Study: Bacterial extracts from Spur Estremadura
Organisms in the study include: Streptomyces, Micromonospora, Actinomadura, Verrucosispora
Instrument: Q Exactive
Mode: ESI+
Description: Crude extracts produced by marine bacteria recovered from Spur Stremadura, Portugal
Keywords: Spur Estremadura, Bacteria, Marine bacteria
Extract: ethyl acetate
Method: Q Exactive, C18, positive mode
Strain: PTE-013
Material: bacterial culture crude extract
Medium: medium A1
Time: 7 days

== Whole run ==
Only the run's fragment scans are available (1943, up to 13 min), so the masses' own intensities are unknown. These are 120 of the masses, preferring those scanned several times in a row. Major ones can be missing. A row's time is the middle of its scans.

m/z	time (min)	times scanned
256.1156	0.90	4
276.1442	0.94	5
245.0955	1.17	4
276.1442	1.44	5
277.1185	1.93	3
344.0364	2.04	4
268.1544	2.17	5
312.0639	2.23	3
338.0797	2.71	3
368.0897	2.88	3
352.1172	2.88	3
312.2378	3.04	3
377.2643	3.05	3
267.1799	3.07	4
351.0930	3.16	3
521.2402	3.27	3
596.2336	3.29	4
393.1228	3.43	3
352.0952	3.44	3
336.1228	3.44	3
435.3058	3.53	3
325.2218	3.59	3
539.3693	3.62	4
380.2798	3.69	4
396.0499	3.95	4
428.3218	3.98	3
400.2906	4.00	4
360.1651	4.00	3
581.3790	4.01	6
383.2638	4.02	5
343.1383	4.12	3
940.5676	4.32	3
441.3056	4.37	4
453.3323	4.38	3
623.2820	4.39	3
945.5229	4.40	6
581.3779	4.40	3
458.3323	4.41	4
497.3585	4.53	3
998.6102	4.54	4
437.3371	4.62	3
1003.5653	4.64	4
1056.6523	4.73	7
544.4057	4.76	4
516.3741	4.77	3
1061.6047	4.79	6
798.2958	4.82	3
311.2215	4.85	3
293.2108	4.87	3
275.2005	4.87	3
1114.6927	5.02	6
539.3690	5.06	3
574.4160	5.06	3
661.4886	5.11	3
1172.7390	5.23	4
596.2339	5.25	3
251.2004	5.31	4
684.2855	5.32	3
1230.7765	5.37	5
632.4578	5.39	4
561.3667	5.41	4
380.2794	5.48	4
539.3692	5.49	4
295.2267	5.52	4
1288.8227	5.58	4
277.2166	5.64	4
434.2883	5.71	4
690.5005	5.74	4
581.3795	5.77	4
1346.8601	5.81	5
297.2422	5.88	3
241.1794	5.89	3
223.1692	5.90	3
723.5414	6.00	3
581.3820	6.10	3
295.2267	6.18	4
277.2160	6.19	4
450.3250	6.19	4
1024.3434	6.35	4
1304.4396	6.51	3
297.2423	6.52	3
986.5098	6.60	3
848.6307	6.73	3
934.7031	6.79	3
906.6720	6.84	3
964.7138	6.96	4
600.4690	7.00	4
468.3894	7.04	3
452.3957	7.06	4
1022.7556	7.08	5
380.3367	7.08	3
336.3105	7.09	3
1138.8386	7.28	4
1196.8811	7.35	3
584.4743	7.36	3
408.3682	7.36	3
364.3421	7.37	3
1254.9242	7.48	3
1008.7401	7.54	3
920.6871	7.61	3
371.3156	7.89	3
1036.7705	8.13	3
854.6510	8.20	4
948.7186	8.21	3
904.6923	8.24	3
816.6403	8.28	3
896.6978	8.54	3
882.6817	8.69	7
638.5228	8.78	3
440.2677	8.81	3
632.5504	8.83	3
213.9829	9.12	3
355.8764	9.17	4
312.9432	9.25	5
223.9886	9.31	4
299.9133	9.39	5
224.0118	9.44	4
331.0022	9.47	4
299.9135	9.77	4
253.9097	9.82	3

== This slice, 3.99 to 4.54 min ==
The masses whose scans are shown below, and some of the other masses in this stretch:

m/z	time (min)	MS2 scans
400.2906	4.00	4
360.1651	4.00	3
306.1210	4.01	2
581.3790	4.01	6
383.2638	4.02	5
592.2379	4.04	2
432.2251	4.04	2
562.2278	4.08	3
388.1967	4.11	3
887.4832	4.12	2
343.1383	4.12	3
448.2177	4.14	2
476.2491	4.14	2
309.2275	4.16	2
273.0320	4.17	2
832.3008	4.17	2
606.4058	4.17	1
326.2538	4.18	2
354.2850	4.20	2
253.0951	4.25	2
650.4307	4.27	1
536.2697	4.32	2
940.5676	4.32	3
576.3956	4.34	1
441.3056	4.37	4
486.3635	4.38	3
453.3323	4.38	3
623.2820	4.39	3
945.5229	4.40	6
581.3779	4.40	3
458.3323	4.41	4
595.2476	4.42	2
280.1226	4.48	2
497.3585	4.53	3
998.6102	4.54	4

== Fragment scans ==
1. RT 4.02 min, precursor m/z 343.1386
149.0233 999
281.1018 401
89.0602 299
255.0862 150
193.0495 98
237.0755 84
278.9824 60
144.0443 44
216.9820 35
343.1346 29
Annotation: C16H23O8+; most likely C16H22O8 as [M+H]+. No structure assigned. Class: Benzene and substituted derivatives.
Annotated peaks: 281.1018 = C14H17O6+; 255.0862 = C12H15O6+; 237.0755 = C12H13O5+; 193.0495 = C10H9O4+; 149.0233 = C8H5O3+; 89.0602 = C4H9O2+
Chance of each structure for C16H22O8 [M+H]+: bis[2-(2-hydroxyethoxy)ethyl] benzene-1,3-dicarboxylate, O=C(OCCOCCO)c1cccc(C(=O)OCCOCCO)c1 (11%); bis[2-(2-hydroxyethoxy)ethyl] benzene-1,4-dicarboxylate, O=C(OCCOCCO)c1ccc(C(=O)OCCOCCO)cc1 (10%); other (79%)

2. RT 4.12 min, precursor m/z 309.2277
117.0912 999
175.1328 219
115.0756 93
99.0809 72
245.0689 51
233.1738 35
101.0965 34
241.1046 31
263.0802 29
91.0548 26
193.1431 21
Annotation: C15H33O6+; most likely C15H32O6 as [M+H]+. No structure assigned. Class: Organooxygen compounds.
Annotated peaks: 175.1328 = C9H19O3+; 117.0912 = C6H13O2+; 115.0756 = C6H11O2+; 99.0809 = C6H11O+
Chance of each structure for C15H32O6 [M+H]+: PPG (5), CC(O)COC(C)COC(C)COC(C)COC(C)CO (20%); OCCCOCCCOCCCOCCCOCCCO (10%); CC(O)COCC(C)OC(C)COCC(C)OC(C)CO (8%); CC(O)COC(C)COCC(C)OCC(C)OCC(C)O (5%); CC(O)COCC(C)OCC(C)OCC(C)OCC(C)O (in silico) (3%); other (54%)

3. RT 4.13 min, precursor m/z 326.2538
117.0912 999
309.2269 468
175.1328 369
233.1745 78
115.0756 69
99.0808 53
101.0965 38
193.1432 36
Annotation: Elutes with scan 2, and together they fit one molecule, C15H32O6, as [M+H]+ there and [M+NH4]+ here. Tentatively PPG (5), CC(O)COC(C)COC(C)COC(C)COC(C)CO or a related isomer (C15H32O6, [M+NH4]+). Class: Organooxygen compounds.
Annotated peaks: 309.2269 = C15H33O6+; 233.1745 = C12H25O4+; 175.1328 = C9H19O3+; 117.0912 = C6H13O2+; 115.0756 = C6H11O2+; 99.0808 = C6H11O+
Chance of each structure for C15H32O6 [M+NH4]+: PPG (5), CC(O)COC(C)COC(C)COC(C)COC(C)CO (33%); OCCCOCCCOCCCOCCCOCCCO (22%); CC(O)COCC(C)OCC(C)OCC(C)OCC(C)O (in silico) (6%); CC(O)COC(C)COCC(C)OCC(C)OCC(C)O (4%); CC(O)COCC(C)OC(C)COCC(C)OC(C)CO (3%); other (32%)

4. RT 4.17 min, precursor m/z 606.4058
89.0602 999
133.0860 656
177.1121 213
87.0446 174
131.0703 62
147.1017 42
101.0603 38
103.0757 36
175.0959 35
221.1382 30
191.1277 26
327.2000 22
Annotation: C27H60NO13+; most likely C27H56O13 as [M+NH4]+. No structure assigned. Class: Organooxygen compounds.
Annotated peaks: 177.1121 = C8H17O4+; 147.1017 = C7H15O3+; 133.0860 = C6H13O3+; 131.0703 = C6H11O3+; 89.0602 = C4H9O2+; 87.0446 = C4H7O2+

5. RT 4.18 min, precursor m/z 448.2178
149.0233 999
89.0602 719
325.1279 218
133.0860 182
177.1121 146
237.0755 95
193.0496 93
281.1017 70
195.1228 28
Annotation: C20H34NO10+; most likely C20H30O10 as [M+NH4]+. No structure assigned. Class: Benzene and substituted derivatives.
Annotated peaks: 237.0755 = C12H13O5+; 193.0496 = C10H9O4+; 177.1121 = C8H17O4+; 149.0233 = C8H5O3+; 133.0860 = C6H13O3+; 89.0602 = C4H9O2+
Chance of each structure for C20H30O10 [M+NH4]+: O=C(OCCOCCOCCO)c1ccccc1C(=O)OCCOCCOCCO (43%); O=C(OCCOCCOCCO)c1ccc(C(=O)OCCOCCOCCO)cc1 (6%); O=C(OCCOCCO)c1ccccc1C(=O)OCCOCCOCCOCCO (in silico) (5%); other (46%)

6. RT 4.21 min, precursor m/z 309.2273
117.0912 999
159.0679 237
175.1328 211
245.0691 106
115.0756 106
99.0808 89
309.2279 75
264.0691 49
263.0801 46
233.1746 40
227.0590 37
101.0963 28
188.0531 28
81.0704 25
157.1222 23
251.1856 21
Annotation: Appears at about the same time as scan 3, and together they fit one molecule, C15H32O6, as [M+NH4]+ there and [M+H]+ here. So this ion is probably C15H33O6+.
Annotated peaks: 309.2279 = C15H33O6+ precursor; 233.1746 = C12H25O4+; 175.1328 = C9H19O3+; 117.0912 = C6H13O2+; 115.0756 = C6H11O2+; 99.0808 = C6H11O+
Chance of each structure for C15H32O6 [M+H]+: PPG (5), CC(O)COC(C)COC(C)COC(C)COC(C)CO (19%); OCCCOCCCOCCCOCCCOCCCO (10%); CC(O)COCC(C)OC(C)COCC(C)OC(C)CO (8%); CC(O)COC(C)COCC(C)OCC(C)OCC(C)O (5%); CC(O)COCC(C)OCC(C)OCC(C)OCC(C)O (in silico) (3%); other (55%)

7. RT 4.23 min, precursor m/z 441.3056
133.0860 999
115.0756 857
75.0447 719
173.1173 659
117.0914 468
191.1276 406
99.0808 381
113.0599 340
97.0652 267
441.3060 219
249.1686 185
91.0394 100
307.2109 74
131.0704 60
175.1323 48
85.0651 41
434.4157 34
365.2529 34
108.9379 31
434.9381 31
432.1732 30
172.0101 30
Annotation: C21H45O9+; most likely C21H44O9 as [M+H]+. No structure assigned. Class: Organooxygen compounds.
Annotated peaks: 441.3060 = C21H45O9+ precursor; 307.2109 = C15H31O6+; 191.1276 = C9H19O4+; 175.1323 = C9H19O3+; 173.1173 = C9H17O3+; 133.0860 = C6H13O3+; 131.0704 = C6H11O3+; 117.0914 = C6H13O2+; 115.0756 = C6H11O2+; 113.0599 = C6H9O2+; 99.0808 = C6H11O+; 97.0652 = C6H9O+; 91.0394 = C3H7O3+; 85.0651 = C5H9O+; 75.0447 = C3H7O2+

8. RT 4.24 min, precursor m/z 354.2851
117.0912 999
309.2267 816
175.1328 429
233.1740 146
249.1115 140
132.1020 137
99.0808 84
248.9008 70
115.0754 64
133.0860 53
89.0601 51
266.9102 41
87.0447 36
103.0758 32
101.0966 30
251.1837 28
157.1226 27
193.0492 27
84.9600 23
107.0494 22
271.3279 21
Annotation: C17H40NO6+; most likely C17H36O6 as [M+NH4]+. No structure assigned. Class: Organooxygen compounds.
Annotated peaks: 309.2267 = C15H33O6+; 175.1328 = C9H19O3+; 133.0860 = C6H13O3+; 117.0912 = C6H13O2+; 115.0754 = C6H11O2+; 99.0808 = C6H11O+; 89.0601 = C4H9O2+
Chance of each structure for C17H36O6 [M+NH4]+: CCOCC(C)OCC(C)OCC(C)OCC(C)OCC(C)O (43%); CCOC(C)COC(C)COC(C)COC(C)COC(C)CO (11%); CCOCCCOCCCOCCCOCCCOCCCO (in silico) (3%); other (43%)

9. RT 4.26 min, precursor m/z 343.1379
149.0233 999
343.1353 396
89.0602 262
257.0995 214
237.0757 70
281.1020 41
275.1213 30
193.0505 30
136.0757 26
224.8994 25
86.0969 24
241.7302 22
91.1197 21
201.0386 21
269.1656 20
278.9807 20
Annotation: C16H23O8+; most likely C16H22O8 as [M+H]+. No structure assigned. Class: Benzene and substituted derivatives.
Annotated peaks: 343.1353 = C16H23O8+ precursor; 281.1020 = C14H17O6+; 237.0757 = C12H13O5+; 149.0233 = C8H5O3+; 89.0602 = C4H9O2+
Chance of each structure for C16H22O8 [M+H]+: bis[2-(2-hydroxyethoxy)ethyl] benzene-1,2-dicarboxylate, O=C(OCCOCCO)c1ccccc1C(=O)OCCOCCO (25%); other (75%)

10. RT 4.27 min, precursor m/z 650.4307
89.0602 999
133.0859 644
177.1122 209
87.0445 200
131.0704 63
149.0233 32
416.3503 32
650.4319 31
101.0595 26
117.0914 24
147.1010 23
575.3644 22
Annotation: C29H64NO14+; most likely C29H60O14 as [M+NH4]+. No structure assigned. Class: Organooxygen compounds.
Annotated peaks: 650.4319 = C29H64NO14+ precursor; 177.1122 = C8H17O4+; 133.0859 = C6H13O3+; 131.0704 = C6H11O3+; 89.0602 = C4H9O2+; 87.0445 = C4H7O2+

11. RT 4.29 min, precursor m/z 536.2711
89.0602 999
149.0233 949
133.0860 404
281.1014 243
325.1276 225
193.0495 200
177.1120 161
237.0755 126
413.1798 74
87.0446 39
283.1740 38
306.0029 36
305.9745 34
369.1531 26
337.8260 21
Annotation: C24H42NO12+; most likely C24H38O12 as [M+NH4]+. No structure assigned. Class: Benzene and substituted derivatives.
Annotated peaks: 281.1014 = C14H17O6+; 237.0755 = C12H13O5+; 193.0495 = C10H9O4+; 177.1120 = C8H17O4+; 149.0233 = C8H5O3+; 133.0860 = C6H13O3+; 89.0602 = C4H9O2+
Chance of each structure for C24H38O12 [M+NH4]+: O=C(O)c1ccccc1C(=O)OCCOCCOCCOCCOCCOCCOCCOCCO (in silico) (16%); O=C(OCCOCCOCCOCCO)c1ccccc1C(=O)OCCOCCOCCOCCO (3%); other (81%)

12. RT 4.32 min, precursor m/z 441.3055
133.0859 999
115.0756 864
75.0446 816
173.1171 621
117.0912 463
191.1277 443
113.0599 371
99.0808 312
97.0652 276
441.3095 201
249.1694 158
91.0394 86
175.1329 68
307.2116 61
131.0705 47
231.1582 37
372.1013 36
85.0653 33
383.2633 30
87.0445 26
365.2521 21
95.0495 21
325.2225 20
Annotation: C21H45O9+; most likely C21H44O9 as [M+H]+. No structure assigned. Class: Organooxygen compounds.
Annotated peaks: 441.3095 = C21H45O9+ precursor; 307.2116 = C15H31O6+; 249.1694 = C12H25O5+; 191.1277 = C9H19O4+; 175.1329 = C9H19O3+; 173.1171 = C9H17O3+; 133.0859 = C6H13O3+; 131.0705 = C6H11O3+; 117.0912 = C6H13O2+; 115.0756 = C6H11O2+; 113.0599 = C6H9O2+; 99.0808 = C6H11O+; 97.0652 = C6H9O+; 91.0394 = C3H7O3+; 75.0446 = C3H7O2+

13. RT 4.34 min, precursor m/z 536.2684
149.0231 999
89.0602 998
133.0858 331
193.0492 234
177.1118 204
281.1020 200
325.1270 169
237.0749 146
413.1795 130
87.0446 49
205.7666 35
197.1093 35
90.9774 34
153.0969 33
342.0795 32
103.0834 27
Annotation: C24H42NO12+; most likely C24H38O12 as [M+NH4]+. No structure assigned. Class: Benzene and substituted derivatives.
Annotated peaks: 281.1020 = C14H17O6+; 237.0749 = C12H13O5+; 193.0492 = C10H9O4+; 177.1118 = C8H17O4+; 149.0231 = C8H5O3+; 133.0858 = C6H13O3+; 89.0602 = C4H9O2+; 87.0446 = C4H7O2+
Chance of each structure for C24H38O12 [M+NH4]+: O=C(O)c1ccccc1C(=O)OCCOCCOCCOCCOCCOCCOCCOCCO (in silico) (16%); O=C(OCCOCCOCCOCCO)c1ccccc1C(=O)OCCOCCOCCOCCO (3%); other (81%)

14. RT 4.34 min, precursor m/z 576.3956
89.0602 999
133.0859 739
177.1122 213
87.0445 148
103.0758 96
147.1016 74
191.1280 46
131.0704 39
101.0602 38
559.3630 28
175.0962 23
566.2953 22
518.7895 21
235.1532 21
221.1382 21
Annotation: C26H58NO12+; most likely C26H54O12 as [M+NH4]+. No structure assigned. Class: Organooxygen compounds.
Annotated peaks: 191.1280 = C9H19O4+; 177.1122 = C8H17O4+; 147.1016 = C7H15O3+; 133.0859 = C6H13O3+; 103.0758 = C5H11O2+; 89.0602 = C4H9O2+; 87.0445 = C4H7O2+
Chance of each structure for C26H54O12 [M+NH4]+: COCCOCCOCCOCCOCCOCCOCCOCCOCCOCCOCCOC(C)C (21%); CCCOCCOCCOCCOCCOCCOCCOCCOCCOCCOCCOCCOC (9%); CCCOCCOCCOCCOCC(COCCOCCOCCOC)OCCOCCOCCOC (4%); other (66%)

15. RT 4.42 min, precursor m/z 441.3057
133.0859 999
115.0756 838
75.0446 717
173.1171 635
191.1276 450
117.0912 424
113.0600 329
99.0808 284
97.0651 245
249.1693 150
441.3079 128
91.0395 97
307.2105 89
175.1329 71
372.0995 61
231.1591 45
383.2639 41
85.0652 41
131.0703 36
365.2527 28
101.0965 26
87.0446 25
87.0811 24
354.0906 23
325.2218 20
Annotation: C21H45O9+; most likely C21H44O9 as [M+H]+. No structure assigned. Class: Organooxygen compounds.
Annotated peaks: 441.3079 = C21H45O9+ precursor; 383.2639 = C18H39O8+; 307.2105 = C15H31O6+; 249.1693 = C12H25O5+; 231.1591 = C12H23O4+; 191.1276 = C9H19O4+; 175.1329 = C9H19O3+; 173.1171 = C9H17O3+; 133.0859 = C6H13O3+; 117.0912 = C6H13O2+; 115.0756 = C6H11O2+; 113.0600 = C6H9O2+; 99.0808 = C6H11O+; 97.0651 = C6H9O+; 91.0395 = C3H7O3+; 85.0652 = C5H9O+; 75.0446 = C3H7O2+

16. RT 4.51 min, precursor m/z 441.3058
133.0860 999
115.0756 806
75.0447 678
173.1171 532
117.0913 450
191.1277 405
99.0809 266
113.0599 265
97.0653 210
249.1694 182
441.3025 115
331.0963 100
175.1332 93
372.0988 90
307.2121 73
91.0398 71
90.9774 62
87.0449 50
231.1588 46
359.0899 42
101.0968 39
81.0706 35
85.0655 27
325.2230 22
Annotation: C21H45O9+; most likely C21H44O9 as [M+H]+. No structure assigned. Class: Organooxygen compounds.
Annotated peaks: 441.3025 = C21H45O9+ precursor; 307.2121 = C15H31O6+; 249.1694 = C12H25O5+; 231.1588 = C12H23O4+; 191.1277 = C9H19O4+; 175.1332 = C9H19O3+; 173.1171 = C9H17O3+; 133.0860 = C6H13O3+; 117.0913 = C6H13O2+; 115.0756 = C6H11O2+; 113.0599 = C6H9O2+; 99.0809 = C6H11O+; 97.0653 = C6H9O+; 91.0398 = C3H7O3+; 87.0449 = C4H7O2+; 75.0447 = C3H7O2+

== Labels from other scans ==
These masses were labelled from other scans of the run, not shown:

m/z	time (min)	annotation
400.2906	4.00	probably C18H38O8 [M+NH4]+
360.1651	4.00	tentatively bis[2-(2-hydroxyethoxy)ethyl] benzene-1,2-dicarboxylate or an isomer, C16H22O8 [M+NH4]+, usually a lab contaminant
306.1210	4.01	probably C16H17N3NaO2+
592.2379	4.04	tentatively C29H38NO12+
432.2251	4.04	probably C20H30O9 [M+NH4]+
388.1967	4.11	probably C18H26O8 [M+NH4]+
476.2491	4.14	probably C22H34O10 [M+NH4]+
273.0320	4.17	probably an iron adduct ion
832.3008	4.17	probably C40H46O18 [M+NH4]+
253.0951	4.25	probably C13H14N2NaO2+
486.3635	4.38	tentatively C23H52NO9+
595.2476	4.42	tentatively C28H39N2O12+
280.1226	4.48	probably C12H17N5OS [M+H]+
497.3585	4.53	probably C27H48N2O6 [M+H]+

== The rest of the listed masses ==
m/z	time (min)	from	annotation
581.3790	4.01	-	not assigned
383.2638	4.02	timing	probably [M+H]+ of the molecule that gives 400.2906 (C18H38O8)
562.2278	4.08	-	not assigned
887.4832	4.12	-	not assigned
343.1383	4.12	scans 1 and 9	probably C16H22O8 [M+H]+
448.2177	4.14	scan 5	probably C20H30O10 [M+NH4]+
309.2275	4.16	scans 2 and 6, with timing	probably [M+H]+ of the molecule that gives 326.2538 (tentatively PPG (5) or an isomer), usually a lab contaminant
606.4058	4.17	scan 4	probably C27H56O13 [M+NH4]+
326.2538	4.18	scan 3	tentatively PPG (5) or an isomer, C15H32O6 [M+NH4]+, usually a lab contaminant
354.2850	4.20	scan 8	probably C17H36O6 [M+NH4]+
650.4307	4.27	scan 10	probably C29H60O14 [M+NH4]+
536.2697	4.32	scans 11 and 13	probably C24H38O12 [M+NH4]+
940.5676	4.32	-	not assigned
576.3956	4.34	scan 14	probably C26H54O12 [M+NH4]+
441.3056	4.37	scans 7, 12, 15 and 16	probably C21H44O9 [M+H]+
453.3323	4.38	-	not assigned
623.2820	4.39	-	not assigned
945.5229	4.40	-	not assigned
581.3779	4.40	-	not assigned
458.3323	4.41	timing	probably [M+NH4]+ of the molecule that gives 441.3056 (C21H44O9)
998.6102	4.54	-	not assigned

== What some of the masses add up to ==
- At 4.00 min, 2 masses probably come from one molecule, C18H38O8: 400.2906 [M+NH4]+ and 383.2638 [M+H]+.
- At 4.18 min, 2 masses probably come from one molecule, tentatively PPG (5) or an isomer (C15H32O6), usually a lab contaminant: 326.2538 [M+NH4]+ and 309.2275 [M+H]+.
- At 4.37 min, 2 masses probably come from one molecule, C21H44O9: 441.3056 [M+H]+ and 458.3323 [M+NH4]+.